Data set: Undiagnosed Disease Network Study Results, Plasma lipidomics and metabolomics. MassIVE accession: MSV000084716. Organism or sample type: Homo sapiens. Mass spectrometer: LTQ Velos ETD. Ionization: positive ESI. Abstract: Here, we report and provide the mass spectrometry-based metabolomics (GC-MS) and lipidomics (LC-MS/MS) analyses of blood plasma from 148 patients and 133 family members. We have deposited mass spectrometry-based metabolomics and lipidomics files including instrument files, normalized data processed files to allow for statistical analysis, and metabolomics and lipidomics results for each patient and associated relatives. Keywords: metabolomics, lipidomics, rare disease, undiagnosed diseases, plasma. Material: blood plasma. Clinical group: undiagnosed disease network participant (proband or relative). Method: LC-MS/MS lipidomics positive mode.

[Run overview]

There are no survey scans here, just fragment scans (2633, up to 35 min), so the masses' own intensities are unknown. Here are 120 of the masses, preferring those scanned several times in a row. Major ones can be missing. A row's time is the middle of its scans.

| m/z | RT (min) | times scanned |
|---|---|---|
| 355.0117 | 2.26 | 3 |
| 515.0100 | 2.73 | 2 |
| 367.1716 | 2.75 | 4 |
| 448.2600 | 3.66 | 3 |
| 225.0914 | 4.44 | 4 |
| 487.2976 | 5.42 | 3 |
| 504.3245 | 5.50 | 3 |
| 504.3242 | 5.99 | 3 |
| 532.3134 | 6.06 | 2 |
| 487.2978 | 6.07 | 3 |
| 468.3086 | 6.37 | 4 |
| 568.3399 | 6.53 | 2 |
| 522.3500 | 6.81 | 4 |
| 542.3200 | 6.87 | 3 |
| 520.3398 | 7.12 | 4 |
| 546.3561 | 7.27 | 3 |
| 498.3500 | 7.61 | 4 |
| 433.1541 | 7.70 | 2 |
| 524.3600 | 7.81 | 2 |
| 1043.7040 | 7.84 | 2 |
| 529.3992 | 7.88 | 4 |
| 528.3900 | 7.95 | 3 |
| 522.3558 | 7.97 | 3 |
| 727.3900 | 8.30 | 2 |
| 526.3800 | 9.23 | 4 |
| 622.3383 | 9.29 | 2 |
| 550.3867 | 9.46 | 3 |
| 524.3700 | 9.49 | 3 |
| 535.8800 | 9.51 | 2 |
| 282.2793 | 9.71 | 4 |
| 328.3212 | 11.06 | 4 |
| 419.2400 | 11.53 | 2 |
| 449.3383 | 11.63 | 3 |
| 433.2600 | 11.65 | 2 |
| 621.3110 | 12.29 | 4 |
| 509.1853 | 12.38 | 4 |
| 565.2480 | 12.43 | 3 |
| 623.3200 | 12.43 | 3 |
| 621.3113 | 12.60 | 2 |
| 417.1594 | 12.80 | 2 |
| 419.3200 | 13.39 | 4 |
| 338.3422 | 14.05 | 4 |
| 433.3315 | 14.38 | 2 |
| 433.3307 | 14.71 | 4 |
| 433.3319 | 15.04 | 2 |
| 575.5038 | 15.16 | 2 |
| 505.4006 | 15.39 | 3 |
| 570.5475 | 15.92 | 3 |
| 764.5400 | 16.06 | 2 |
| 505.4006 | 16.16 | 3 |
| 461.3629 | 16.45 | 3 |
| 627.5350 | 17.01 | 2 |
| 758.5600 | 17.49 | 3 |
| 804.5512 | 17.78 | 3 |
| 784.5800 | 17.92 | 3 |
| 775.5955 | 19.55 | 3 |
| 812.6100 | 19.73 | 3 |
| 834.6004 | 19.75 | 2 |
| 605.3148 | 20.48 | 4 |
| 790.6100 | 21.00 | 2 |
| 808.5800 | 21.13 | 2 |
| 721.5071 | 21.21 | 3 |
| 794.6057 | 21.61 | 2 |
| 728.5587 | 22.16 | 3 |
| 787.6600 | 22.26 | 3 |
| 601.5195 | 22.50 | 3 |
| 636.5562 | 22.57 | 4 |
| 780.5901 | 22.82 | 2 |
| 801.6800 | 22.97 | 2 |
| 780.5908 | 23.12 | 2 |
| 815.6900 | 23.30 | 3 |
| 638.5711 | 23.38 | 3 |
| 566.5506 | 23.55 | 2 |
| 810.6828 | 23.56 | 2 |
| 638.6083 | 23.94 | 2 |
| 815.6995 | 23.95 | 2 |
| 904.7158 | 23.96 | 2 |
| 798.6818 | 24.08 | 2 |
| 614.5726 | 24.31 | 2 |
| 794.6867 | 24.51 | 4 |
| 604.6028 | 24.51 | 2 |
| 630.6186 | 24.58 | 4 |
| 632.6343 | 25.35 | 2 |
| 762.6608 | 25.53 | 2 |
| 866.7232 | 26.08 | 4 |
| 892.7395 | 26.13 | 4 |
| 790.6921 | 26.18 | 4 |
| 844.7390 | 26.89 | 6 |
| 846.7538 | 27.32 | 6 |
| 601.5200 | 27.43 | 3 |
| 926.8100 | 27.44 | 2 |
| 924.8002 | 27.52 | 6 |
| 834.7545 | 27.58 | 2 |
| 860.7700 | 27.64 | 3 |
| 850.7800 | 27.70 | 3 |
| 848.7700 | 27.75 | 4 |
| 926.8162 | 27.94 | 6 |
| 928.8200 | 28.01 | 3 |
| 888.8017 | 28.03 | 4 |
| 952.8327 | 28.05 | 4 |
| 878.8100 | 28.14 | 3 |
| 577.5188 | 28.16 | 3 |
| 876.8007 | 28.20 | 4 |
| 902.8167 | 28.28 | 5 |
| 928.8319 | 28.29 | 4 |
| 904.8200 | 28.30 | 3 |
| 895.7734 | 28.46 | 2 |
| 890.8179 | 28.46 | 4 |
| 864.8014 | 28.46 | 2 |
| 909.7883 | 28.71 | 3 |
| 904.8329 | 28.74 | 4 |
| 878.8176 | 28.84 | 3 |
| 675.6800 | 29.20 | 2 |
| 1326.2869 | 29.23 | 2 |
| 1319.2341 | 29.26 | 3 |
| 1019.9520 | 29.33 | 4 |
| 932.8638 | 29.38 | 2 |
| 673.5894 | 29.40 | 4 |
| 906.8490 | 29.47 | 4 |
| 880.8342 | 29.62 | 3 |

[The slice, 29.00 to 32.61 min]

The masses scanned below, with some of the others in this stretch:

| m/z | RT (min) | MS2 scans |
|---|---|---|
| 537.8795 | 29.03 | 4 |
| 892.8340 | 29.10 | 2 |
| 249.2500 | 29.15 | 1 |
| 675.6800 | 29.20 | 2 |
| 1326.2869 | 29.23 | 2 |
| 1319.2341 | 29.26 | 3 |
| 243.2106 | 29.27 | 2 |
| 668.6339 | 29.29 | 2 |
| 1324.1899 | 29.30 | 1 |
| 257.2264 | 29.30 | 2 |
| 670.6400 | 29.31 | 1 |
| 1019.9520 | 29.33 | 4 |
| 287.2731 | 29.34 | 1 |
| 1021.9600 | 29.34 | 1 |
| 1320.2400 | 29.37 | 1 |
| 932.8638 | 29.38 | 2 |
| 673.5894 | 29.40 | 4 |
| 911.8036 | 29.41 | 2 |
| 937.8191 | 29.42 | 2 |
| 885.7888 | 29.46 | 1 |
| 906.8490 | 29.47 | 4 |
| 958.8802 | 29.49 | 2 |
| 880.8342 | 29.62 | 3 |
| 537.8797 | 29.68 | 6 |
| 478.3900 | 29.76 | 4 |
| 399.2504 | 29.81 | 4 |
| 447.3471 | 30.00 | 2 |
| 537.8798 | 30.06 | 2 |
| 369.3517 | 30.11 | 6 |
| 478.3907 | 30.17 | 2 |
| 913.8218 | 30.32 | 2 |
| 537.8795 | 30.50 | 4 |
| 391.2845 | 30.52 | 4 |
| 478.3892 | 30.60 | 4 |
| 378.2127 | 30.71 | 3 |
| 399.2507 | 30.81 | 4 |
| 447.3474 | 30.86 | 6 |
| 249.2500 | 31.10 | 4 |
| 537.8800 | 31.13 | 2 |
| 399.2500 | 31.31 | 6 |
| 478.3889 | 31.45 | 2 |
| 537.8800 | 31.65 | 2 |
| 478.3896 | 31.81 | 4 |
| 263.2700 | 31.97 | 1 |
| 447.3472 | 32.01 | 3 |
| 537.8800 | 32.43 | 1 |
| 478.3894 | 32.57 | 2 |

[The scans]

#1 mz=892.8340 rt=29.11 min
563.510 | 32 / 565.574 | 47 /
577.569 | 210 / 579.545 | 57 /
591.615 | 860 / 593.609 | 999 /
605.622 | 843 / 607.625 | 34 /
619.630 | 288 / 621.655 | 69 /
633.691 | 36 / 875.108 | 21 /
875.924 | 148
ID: Best ion formula, uncertain: C56H110NO6+. Estimated probability 0.79. Class: Glycerolipids. This scan alone may not settle the call.
Assigned peaks: m/z 605.622 C41H81O2+; m/z 621.655 C42H85O2+

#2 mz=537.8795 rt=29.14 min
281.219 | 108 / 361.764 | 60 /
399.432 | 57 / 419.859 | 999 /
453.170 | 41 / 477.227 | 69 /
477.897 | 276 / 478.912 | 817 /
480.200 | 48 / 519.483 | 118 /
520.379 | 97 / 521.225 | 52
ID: Reads as inorganic or metal-containing ion. This scan alone may not settle the call. Estimated probability 0.78.

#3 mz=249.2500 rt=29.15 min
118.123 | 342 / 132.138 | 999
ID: Unassigned.

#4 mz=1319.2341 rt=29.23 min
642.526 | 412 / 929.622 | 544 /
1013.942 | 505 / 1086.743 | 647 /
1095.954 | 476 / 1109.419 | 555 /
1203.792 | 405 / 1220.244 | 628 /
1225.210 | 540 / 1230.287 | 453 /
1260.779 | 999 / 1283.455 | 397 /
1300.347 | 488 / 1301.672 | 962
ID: Best ion formula, uncertain: C90H160NO4+. Another ion of the same compound would help confirm this.

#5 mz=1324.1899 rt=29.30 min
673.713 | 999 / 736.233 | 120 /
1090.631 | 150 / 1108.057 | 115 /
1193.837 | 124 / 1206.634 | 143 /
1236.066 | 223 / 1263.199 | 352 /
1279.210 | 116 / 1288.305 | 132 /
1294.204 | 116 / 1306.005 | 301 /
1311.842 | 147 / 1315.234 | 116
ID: Composition C90H156NaO4+; not identified further. Another ion of the same compound would help confirm this.

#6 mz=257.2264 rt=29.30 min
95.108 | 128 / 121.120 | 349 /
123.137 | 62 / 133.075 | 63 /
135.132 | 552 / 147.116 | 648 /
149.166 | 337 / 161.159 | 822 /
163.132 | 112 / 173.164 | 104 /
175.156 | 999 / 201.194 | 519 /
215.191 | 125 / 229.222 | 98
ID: Composition C19H29+; not identified further. This scan alone may not settle the call. Much of the strong signal is not assigned to this ion.

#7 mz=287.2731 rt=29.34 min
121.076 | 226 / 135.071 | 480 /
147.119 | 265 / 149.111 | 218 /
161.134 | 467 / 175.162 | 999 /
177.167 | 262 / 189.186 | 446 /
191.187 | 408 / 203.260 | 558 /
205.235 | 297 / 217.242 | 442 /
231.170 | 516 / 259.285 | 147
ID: Composition C21H35+; not identified further. This scan alone may not settle the call. Much of the strong signal is not assigned to this ion.

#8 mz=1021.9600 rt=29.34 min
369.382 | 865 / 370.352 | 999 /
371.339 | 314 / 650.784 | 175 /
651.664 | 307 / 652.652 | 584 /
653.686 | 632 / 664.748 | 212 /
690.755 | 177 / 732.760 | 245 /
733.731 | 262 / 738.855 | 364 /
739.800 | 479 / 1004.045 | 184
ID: Best ion formula, uncertain: C72H123O2+. What was isolated is the M+2 isotope of that ion.

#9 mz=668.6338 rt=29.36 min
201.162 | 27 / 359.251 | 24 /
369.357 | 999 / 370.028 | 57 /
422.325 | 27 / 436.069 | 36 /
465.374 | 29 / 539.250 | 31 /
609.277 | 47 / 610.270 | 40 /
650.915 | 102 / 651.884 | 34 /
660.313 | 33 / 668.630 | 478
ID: Best ion formula, uncertain: C45H82NO2+.

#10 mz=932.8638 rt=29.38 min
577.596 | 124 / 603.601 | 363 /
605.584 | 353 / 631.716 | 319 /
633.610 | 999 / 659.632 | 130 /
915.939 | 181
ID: Composition C59H114NO6+; not identified further. This scan alone may not settle the call.

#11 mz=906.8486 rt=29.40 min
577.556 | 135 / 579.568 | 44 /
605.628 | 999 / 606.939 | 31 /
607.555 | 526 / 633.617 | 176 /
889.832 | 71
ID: Composition C57H112NO6+; not identified further.

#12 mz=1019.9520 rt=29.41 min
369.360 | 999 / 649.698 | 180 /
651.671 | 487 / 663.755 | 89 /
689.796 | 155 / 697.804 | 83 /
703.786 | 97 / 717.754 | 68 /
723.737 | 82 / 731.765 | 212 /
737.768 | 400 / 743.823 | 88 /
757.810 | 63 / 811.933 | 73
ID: Best ion formula, uncertain: C72H123O2+. This scan alone may not settle the call. Much of the strong signal is not assigned to this ion.

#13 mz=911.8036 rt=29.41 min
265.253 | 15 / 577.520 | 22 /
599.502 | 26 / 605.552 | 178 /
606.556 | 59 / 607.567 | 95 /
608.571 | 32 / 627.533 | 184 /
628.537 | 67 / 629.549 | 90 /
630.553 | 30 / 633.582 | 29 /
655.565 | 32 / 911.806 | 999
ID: Ion C57H108NaO6+, likely [M+Na]+ of C57H108O6; structure open. Estimated probability 0.87. Class: Glycerolipids.
Assigned peaks: m/z 265.253 C18H33O+; m/z 577.520 C37H69O4+; m/z 599.502 C37H68NaO4+; m/z 605.552 C39H73O4+; m/z 627.533 C39H72NaO4+; m/z 655.565 C41H76NaO4+; m/z 911.806 C57H108NaO6+ (precursor)

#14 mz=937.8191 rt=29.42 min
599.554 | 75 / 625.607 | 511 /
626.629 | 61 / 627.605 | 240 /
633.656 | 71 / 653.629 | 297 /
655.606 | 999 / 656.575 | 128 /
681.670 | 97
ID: Ion C59H110NaO6+, likely [M+Na]+ of C59H110O6; structure open. This scan alone may not settle the call. Estimated probability 0.87.
Assigned peaks: m/z 627.605 C41H80NaO2+; m/z 633.656 C43H85O2+; m/z 655.606 C44H79O3+

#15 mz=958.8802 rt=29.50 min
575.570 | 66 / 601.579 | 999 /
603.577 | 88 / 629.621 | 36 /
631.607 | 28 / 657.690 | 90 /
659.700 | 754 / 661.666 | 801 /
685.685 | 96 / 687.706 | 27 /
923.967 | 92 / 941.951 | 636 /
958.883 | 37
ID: Best ion formula, uncertain: C61H116NO6+.

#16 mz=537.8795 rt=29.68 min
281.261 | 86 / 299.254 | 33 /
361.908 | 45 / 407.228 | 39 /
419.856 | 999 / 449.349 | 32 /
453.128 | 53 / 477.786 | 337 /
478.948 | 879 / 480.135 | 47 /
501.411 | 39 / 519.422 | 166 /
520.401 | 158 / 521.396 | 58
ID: Reads as inorganic or metal-containing ion. This scan alone may not settle the call. Estimated probability 0.78.

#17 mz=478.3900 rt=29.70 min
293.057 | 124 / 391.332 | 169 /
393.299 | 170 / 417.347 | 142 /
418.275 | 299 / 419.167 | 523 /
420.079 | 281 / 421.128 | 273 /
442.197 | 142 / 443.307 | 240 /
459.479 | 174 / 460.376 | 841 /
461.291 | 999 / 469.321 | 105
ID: Best ion formula, uncertain: C29H52NO4+. This scan alone may not settle the call.

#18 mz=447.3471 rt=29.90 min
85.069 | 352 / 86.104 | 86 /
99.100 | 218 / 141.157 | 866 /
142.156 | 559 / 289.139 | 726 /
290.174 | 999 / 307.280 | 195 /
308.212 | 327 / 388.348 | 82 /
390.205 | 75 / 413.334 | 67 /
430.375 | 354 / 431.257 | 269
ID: Best ion formula, uncertain: C28H47O4+. Much of the strong signal is not assigned to this ion.

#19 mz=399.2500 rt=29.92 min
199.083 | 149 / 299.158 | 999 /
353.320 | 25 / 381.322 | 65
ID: Composition C18H40O7P+; not identified further. This scan alone may not settle the call. Much of the strong signal is not assigned to this ion.

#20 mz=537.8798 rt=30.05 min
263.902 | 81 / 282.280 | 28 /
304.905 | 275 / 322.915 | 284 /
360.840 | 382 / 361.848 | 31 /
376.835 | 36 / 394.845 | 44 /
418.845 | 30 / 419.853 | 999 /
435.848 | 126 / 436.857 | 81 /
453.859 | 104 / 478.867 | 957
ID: Reads as inorganic or metal-containing ion. Estimated probability 0.80.

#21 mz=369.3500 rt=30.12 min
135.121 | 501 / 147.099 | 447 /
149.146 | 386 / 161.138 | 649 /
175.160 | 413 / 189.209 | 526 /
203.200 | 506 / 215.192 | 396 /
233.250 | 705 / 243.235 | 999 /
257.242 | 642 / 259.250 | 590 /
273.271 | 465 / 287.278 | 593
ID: Best ion formula, uncertain: C27H45+. This scan alone may not settle the call. Much of the strong signal is not assigned to this ion.

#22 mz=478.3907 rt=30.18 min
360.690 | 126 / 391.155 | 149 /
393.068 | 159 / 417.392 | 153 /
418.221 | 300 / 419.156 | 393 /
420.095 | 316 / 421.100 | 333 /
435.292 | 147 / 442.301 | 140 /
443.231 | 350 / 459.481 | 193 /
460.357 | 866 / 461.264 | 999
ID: Best ion formula, uncertain: C29H52NO4+. This scan alone may not settle the call.

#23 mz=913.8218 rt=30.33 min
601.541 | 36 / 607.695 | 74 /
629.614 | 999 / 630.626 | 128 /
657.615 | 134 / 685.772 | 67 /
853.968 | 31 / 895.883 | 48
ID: Composition C57H110NaO6+; not identified further. This scan alone may not settle the call.

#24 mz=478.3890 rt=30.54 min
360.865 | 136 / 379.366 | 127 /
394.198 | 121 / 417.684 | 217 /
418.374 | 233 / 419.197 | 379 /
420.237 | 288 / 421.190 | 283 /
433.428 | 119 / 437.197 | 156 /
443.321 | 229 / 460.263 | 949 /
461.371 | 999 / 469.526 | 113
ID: Best ion formula, uncertain: C29H52NO4+.

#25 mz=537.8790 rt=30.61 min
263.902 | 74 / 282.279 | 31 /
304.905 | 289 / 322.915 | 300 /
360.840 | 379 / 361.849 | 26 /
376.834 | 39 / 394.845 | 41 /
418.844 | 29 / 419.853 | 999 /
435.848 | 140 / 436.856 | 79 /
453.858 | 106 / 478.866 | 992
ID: Reads as inorganic or metal-containing ion. Estimated probability 0.80.

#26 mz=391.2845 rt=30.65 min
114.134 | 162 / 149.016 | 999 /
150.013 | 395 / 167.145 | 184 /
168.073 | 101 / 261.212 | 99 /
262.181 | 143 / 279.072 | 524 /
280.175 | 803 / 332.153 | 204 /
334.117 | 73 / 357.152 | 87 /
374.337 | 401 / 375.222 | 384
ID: Best ion formula, uncertain: C24H39O4+. This scan alone may not settle the call. Much of the strong signal is not assigned to this ion.

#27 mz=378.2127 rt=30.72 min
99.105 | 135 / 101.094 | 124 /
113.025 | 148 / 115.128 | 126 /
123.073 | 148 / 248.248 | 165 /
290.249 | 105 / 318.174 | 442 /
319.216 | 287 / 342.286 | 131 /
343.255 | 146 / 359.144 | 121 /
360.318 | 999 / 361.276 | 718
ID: Best ion formula, uncertain: C17H32NO8+. This scan alone may not settle the call.

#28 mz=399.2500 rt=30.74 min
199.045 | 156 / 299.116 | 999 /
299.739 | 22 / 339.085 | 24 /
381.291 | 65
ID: Composition C18H40O7P+; not identified further. This scan alone may not settle the call. Much of the strong signal is not assigned to this ion.

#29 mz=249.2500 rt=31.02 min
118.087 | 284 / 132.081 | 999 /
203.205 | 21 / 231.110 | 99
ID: Unknown.

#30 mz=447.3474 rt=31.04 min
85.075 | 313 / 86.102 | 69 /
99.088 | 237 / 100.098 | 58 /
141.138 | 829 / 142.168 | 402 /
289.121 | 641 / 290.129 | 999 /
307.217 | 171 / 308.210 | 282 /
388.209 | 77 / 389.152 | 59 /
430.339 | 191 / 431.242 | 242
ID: Best ion formula, uncertain: C28H47O4+. This scan alone may not settle the call. Much of the strong signal is not assigned to this ion.

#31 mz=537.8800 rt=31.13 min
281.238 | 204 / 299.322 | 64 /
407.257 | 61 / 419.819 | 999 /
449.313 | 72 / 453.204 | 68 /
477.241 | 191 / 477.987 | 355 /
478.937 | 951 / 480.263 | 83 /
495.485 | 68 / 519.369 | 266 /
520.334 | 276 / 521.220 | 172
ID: Reads as inorganic or metal-containing ion. This scan alone may not settle the call. Estimated probability 0.78.

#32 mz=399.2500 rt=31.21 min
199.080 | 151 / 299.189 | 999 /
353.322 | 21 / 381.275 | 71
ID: Composition C18H40O7P+; not identified further. This scan alone may not settle the call. Much of the strong signal is not assigned to this ion.

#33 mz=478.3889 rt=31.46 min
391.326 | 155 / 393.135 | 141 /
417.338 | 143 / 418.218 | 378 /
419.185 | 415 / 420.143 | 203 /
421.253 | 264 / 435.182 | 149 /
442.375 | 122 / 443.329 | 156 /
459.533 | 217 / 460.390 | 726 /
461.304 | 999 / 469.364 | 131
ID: Best ion formula, uncertain: C29H52NO4+. This scan alone may not settle the call.

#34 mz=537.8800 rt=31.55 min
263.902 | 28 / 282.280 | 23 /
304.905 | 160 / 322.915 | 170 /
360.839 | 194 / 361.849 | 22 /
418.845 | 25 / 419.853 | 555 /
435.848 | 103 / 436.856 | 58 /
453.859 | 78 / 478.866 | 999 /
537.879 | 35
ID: Reads as inorganic or metal-containing ion. Estimated probability 0.80.

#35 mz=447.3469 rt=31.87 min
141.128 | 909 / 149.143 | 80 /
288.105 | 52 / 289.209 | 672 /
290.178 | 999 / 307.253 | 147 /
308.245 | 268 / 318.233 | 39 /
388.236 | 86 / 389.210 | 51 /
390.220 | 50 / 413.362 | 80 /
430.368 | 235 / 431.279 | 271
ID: Best ion formula, uncertain: C28H47O4+. Much of the strong signal is not assigned to this ion.

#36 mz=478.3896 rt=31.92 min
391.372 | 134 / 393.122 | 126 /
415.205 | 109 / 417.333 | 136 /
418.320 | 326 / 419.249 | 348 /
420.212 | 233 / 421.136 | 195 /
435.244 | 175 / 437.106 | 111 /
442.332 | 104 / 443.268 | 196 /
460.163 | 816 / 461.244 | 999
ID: Best ion formula, uncertain: C29H52NO4+.

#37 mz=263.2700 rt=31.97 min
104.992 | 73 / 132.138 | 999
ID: Best ion formula, uncertain: C14H35N2O2+. Estimated probability 0.74.
Assigned peaks: m/z 132.138 C7H18NO+

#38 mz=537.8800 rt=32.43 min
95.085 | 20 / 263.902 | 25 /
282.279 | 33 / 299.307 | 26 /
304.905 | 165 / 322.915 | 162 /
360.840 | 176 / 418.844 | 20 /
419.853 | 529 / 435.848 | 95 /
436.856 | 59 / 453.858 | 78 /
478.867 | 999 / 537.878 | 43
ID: Reads as inorganic or metal-containing ion. Estimated probability 0.80.

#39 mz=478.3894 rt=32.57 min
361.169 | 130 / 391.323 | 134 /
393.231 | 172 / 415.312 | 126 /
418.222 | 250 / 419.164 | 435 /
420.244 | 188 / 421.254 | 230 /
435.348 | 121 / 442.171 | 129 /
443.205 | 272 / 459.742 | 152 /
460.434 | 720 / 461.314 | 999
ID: Best ion formula, uncertain: C29H52NO4+.

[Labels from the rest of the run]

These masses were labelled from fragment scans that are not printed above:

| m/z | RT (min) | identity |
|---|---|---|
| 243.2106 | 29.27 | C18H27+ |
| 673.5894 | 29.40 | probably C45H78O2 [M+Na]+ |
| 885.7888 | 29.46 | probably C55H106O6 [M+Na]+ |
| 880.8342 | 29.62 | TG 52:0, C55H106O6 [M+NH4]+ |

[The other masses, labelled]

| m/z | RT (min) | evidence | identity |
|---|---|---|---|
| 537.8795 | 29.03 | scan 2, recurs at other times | probably an inorganic or metal-containing ion (perhaps background, or a peak's tail) |
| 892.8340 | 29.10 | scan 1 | tentatively C56H110NO6+ |
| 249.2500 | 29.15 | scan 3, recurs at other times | no label (perhaps background, or a peak's tail) |
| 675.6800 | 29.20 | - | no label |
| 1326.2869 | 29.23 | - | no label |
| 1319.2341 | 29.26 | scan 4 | tentatively C90H160NO4+ |
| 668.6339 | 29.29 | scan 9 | tentatively C45H82NO2+ |
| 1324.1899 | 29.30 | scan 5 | probably C90H156NaO4+ |
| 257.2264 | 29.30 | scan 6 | probably C19H29+ (the spectrum may be mixed) |
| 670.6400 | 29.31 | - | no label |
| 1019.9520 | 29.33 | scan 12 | tentatively C72H123O2+ (the spectrum may be mixed) |
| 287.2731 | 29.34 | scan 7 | probably C21H35+ (the spectrum may be mixed) |
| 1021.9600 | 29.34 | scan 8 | perhaps an isotope peak of C72H123O2+ |
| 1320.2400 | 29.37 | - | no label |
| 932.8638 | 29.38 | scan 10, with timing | probably [M+NH4]+ of the molecule that gives 937.8191 (C59H110O6) |
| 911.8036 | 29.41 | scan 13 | probably C57H108O6 [M+Na]+ |
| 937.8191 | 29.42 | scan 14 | probably C59H110O6 [M+Na]+ |
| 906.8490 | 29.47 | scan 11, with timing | probably [M+NH4]+ of the molecule that gives 911.8036 (C57H108O6) |
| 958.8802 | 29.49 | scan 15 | tentatively C61H116NO6+ |
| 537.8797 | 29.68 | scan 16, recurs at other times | probably an inorganic or metal-containing ion (perhaps background, or a peak's tail) |
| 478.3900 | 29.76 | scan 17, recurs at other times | tentatively C29H52NO4+ (perhaps background, or a peak's tail) |
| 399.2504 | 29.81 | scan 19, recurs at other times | probably C18H40O7P+ (the spectrum may be mixed) (perhaps background, or a peak's tail) |
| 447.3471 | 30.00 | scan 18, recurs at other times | tentatively C28H47O4+ (the spectrum may be mixed) (perhaps background, or a peak's tail) |
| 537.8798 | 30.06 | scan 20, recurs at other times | probably an inorganic or metal-containing ion (perhaps background, or a peak's tail) |
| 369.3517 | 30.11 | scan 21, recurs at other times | tentatively C27H45+ (the spectrum may be mixed) (perhaps background, or a peak's tail) |
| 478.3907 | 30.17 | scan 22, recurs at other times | tentatively C29H52NO4+ (perhaps background, or a peak's tail) |
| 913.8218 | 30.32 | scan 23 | probably C57H110NaO6+ |
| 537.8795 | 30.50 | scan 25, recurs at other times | probably an inorganic or metal-containing ion (perhaps background, or a peak's tail) |
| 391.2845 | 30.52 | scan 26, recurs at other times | tentatively C24H39O4+ (the spectrum may be mixed) (perhaps background, or a peak's tail) |
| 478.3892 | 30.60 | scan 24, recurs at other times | tentatively C29H52NO4+ (perhaps background, or a peak's tail) |
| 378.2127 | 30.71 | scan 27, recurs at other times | tentatively C17H32NO8+ (perhaps background, or a peak's tail) |
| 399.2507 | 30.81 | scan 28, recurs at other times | probably C18H40O7P+ (the spectrum may be mixed) (perhaps background, or a peak's tail) |
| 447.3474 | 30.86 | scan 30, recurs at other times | tentatively C28H47O4+ (the spectrum may be mixed) (perhaps background, or a peak's tail) |
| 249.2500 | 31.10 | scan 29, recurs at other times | no label (perhaps background, or a peak's tail) |
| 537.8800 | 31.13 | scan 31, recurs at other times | probably an inorganic or metal-containing ion (perhaps background, or a peak's tail) |
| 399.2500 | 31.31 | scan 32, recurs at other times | probably C18H40O7P+ (the spectrum may be mixed) (perhaps background, or a peak's tail) |
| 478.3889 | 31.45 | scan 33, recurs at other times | tentatively C29H52NO4+ (perhaps background, or a peak's tail) |
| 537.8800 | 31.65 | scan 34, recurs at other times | probably an inorganic or metal-containing ion (perhaps background, or a peak's tail) |
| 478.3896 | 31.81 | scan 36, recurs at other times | tentatively C29H52NO4+ (perhaps background, or a peak's tail) |
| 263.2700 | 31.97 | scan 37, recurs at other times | tentatively C14H35N2O2+ (perhaps background, or a peak's tail) |
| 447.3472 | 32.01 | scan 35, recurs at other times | tentatively C28H47O4+ (the spectrum may be mixed) (perhaps background, or a peak's tail) |
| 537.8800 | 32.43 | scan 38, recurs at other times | probably an inorganic or metal-containing ion (perhaps background, or a peak's tail) |
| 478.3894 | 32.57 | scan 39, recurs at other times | tentatively C29H52NO4+ (perhaps background, or a peak's tail) |

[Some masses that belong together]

- At 29.41 min, 2 masses probably come from one molecule, C57H108O6: 911.8036 [M+Na]+ and 906.8490 [M+NH4]+.
- At 29.42 min, 2 masses probably come from one molecule, C59H110O6: 937.8191 [M+Na]+ and 932.8638 [M+NH4]+.